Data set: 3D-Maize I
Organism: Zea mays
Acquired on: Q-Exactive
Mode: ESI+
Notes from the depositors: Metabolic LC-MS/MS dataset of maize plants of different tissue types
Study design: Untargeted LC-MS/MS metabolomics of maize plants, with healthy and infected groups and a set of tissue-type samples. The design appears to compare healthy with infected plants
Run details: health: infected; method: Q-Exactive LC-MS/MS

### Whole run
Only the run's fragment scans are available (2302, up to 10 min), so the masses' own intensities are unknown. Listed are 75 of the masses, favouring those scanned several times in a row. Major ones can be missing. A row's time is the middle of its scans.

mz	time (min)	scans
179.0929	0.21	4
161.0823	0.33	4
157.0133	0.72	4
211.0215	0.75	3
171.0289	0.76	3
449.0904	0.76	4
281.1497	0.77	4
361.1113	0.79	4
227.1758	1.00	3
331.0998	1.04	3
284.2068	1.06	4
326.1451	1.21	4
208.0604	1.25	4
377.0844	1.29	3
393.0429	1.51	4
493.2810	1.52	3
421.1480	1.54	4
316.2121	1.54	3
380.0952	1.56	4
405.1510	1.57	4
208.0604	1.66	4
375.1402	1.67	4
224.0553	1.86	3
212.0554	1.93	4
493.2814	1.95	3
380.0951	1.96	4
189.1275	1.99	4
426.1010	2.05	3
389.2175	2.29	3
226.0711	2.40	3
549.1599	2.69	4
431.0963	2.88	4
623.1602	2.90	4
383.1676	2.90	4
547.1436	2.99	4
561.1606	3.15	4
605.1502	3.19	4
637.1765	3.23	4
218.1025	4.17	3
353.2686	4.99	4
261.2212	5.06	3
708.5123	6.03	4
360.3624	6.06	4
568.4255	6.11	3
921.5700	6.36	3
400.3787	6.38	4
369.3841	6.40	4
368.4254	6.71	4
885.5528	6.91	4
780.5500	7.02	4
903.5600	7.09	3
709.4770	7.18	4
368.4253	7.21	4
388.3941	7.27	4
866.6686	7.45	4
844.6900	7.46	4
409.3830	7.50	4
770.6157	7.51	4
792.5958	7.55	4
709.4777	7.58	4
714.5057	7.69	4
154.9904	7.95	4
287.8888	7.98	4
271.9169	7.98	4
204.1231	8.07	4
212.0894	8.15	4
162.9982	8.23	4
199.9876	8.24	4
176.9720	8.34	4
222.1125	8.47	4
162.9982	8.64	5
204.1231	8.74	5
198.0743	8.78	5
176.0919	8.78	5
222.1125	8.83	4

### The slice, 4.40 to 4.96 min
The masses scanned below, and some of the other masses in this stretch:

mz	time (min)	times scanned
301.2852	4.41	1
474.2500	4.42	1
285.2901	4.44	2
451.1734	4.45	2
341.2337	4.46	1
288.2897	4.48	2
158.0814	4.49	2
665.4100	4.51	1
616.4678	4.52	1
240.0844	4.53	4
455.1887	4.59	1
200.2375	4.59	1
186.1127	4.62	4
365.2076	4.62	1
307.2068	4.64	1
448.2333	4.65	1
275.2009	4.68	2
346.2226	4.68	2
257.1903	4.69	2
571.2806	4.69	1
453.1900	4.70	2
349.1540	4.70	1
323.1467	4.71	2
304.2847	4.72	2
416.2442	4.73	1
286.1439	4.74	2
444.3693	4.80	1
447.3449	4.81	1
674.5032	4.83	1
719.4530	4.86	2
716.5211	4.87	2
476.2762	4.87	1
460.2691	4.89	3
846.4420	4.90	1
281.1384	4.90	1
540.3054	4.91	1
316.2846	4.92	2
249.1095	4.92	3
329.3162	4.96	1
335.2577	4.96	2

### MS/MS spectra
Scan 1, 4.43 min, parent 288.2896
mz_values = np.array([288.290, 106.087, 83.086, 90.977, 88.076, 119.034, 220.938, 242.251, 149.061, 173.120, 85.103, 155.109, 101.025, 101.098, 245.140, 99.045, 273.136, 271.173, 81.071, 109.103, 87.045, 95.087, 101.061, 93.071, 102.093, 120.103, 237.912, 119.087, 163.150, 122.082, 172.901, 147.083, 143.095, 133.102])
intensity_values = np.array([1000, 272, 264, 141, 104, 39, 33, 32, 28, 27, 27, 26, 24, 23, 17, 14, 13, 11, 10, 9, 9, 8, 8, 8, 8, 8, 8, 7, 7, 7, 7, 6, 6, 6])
Ion formula C17H38NO2+; adduct and structure open.

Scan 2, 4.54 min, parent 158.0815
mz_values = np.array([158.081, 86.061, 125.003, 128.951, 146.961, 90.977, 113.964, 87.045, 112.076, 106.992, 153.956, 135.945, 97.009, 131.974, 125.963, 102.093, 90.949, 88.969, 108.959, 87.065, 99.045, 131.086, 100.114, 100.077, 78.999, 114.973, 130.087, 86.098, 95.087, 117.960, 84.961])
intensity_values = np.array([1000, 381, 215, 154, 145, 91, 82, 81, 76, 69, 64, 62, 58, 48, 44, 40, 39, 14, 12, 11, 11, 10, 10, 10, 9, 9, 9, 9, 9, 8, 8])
Losses from the precursor: CH2O2 to 112.076. Ion formula C7H12NO3+; adduct and structure open. Another ion of the same compound would help confirm this.

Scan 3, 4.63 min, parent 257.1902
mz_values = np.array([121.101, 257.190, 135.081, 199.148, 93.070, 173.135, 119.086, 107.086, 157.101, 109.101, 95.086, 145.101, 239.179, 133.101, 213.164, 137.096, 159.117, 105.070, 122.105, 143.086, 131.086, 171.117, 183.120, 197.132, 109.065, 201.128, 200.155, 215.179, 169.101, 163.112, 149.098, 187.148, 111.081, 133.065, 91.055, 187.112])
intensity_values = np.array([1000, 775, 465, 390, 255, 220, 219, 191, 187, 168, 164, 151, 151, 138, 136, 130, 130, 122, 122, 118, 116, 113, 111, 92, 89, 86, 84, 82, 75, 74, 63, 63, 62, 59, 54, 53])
Peaks explained: 199.148 C15H19+, 135.081 C9H11O+, 121.101 C9H13+, 93.070 C7H9+. Ion formula C18H25O+; adduct and structure open. Class: Prenol lipids.

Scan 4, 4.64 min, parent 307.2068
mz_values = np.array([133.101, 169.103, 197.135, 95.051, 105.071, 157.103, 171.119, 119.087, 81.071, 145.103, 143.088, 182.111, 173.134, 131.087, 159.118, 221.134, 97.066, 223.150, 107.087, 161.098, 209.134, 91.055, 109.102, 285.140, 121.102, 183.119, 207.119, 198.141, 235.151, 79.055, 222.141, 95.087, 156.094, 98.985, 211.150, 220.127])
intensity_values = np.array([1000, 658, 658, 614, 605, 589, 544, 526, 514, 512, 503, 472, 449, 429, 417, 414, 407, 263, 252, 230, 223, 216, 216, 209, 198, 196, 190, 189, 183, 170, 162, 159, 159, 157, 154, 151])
Small ions: 133.101 C10H13+. Formula: undetermined. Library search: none.

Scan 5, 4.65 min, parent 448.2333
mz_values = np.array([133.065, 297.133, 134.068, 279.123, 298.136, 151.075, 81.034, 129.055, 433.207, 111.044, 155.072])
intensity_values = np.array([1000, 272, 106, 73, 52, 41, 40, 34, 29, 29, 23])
Peaks explained: 297.133 C15H21O6+, 279.123 C15H19O5+, 151.075 C9H11O2+, 133.065 C9H9O+. Likely formula C24H30O7 ([M+NH4]+, ion C24H34NO7+). Class: Benzene and substituted derivatives.

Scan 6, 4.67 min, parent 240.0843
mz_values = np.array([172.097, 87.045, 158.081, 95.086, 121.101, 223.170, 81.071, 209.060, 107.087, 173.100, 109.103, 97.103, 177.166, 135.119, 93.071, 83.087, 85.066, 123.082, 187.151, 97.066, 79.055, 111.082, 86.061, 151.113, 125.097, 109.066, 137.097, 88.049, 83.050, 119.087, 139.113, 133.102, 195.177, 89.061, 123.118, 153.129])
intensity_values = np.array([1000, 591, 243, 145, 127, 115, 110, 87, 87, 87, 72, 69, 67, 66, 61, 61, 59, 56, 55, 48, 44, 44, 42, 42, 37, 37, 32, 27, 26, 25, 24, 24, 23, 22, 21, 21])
Likely formula C9H15NO5 ([M+Na]+, ion C9H15NNaO5+). Class: Carboxylic acids and derivatives. Another ion of the same compound would help confirm this.

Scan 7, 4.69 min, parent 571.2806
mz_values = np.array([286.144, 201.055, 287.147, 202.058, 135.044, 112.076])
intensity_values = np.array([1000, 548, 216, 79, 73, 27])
Ion formula C34H39N2O6+; adduct and structure open. Class: Benzodioxoles.

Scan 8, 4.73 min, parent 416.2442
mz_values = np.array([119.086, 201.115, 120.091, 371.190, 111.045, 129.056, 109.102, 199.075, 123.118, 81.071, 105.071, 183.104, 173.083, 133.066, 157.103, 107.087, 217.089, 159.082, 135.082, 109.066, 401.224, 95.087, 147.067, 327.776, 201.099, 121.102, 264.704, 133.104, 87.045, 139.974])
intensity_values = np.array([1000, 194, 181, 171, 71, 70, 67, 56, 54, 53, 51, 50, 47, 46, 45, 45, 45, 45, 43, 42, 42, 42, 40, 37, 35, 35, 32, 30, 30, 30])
Small ions: 119.086 C9H11+, 105.071 C8H9+. Formula: undetermined. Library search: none.

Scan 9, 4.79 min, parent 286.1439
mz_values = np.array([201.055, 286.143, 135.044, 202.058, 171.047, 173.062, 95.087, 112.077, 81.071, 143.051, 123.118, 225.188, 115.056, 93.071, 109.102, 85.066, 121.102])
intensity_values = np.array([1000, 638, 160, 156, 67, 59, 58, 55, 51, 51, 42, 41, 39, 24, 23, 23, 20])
Ion formula C17H20NO3+; adduct and structure open. Class: Benzodioxoles. A better scan would help confirm this.

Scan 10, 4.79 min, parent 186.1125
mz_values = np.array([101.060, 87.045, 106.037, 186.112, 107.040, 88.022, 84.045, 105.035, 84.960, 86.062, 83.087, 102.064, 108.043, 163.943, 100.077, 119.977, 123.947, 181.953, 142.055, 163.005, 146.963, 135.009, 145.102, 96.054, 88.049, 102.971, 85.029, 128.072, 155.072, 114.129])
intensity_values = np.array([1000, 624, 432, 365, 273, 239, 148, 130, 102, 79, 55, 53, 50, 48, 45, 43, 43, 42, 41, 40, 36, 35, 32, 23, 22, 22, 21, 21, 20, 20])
Assigned ions: 101.060 C5H9O2+, 87.045 C4H7O2+, 84.045 C4H6NO+. Ion formula C9H16NO3+; adduct and structure open.

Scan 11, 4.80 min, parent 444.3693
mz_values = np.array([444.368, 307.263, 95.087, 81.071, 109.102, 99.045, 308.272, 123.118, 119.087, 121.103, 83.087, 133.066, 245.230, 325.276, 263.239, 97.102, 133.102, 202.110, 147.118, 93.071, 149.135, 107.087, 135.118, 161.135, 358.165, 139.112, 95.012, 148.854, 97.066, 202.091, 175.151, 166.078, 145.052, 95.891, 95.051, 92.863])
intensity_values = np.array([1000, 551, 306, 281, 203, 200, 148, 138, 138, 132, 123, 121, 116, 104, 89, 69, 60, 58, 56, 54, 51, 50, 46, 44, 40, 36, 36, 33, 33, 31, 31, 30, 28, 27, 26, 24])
Small ions: 139.112 C9H15O+, 109.102 C8H13+, 99.045 C5H7O2+, 81.071 C6H9+. Formula: undetermined. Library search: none.

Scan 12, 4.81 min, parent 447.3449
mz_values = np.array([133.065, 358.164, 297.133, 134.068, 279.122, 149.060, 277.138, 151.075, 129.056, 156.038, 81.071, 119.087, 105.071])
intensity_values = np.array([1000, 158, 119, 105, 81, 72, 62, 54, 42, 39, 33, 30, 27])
Tentative formulas, best first: C28H47O4+, score 0.16. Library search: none.

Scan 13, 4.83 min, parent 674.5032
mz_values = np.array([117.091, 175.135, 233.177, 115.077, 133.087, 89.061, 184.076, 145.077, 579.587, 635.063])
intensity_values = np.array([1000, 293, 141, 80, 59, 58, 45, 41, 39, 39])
Assigned product ions: 184.076 C12H10NO+, 117.091 C6H13O2+, 115.077 C6H11O2+, 89.061 C4H9O2+. Ion formula C33H72NO12+; adduct and structure open. Class: Organooxygen compounds.

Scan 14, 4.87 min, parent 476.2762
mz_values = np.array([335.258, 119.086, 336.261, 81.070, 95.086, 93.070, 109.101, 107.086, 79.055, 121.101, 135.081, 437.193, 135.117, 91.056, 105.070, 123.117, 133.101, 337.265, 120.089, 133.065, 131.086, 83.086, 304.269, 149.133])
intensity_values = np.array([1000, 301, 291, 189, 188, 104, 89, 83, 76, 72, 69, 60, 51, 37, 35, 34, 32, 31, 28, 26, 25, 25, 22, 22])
Assigned product ions: 335.258 C21H35O3+, 119.086 C9H11+. LPE 18:3, C23H42NO7P, [M+H]+; lysophosphatidylethanolamine by its class-specific fragments.

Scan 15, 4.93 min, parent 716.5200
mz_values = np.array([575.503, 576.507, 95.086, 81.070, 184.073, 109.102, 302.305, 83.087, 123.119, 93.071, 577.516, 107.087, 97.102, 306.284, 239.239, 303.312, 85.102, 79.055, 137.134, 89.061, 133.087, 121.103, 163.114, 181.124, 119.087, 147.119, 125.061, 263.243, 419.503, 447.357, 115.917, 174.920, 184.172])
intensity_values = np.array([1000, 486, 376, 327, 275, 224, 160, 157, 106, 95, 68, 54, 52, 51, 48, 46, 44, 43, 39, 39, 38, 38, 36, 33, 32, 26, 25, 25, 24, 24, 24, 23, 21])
Ion formula C39H75NO8P+; adduct and structure open. Class: Glycerophospholipids.

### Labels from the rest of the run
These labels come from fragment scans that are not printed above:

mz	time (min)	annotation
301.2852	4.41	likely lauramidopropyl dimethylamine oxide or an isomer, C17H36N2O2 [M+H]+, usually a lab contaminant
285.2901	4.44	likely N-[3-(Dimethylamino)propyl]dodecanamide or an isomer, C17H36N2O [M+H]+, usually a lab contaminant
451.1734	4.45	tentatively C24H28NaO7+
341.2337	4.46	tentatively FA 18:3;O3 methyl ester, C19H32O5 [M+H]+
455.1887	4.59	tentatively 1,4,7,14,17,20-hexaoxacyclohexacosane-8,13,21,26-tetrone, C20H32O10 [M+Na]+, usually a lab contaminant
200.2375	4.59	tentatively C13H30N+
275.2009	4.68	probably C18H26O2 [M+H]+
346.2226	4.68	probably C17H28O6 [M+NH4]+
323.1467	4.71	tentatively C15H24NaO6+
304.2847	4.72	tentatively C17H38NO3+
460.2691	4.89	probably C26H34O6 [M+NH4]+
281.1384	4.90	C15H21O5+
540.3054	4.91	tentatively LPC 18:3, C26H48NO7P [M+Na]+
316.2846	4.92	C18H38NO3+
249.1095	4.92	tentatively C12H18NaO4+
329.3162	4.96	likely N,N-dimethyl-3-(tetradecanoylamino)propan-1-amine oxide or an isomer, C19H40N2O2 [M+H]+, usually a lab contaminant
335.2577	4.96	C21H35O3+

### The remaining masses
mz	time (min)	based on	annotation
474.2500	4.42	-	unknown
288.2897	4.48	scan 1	C17H38NO2+
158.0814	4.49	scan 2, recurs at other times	probably C7H12NO3+ (perhaps background, or a peak's tail)
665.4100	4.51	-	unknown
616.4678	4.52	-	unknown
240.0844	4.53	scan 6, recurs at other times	probably C9H15NO5 [M+Na]+ (perhaps background, or a peak's tail)
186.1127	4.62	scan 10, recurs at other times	C9H16NO3+ (perhaps background, or a peak's tail)
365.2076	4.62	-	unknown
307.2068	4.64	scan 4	unknown
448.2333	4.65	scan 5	probably C24H30O7 [M+NH4]+
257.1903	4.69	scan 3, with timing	probably [M+H-H2O]+ of the molecule that gives 275.2009 (C18H26O2)
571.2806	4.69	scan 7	C34H39N2O6+
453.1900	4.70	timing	probably [M+Na]+ of the molecule that gives 448.2333 (C24H30O7)
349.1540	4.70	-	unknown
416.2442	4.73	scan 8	unknown
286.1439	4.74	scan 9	probably C17H20NO3+
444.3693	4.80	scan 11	unknown
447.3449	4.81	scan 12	unknown
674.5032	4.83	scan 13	C33H72NO12+
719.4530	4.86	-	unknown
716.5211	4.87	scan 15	C39H75NO8P+
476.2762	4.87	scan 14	LPE 18:3, C23H42NO7P [M+H]+
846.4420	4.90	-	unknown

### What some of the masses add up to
- At 4.65 min, 2 masses probably come from one molecule, C24H30O7: 448.2333 [M+NH4]+ and 453.1900 [M+Na]+.
- At 4.68 min, 2 masses probably come from one molecule, C18H26O2: 275.2009 [M+H]+ and 257.1903 [M+H-H2O]+.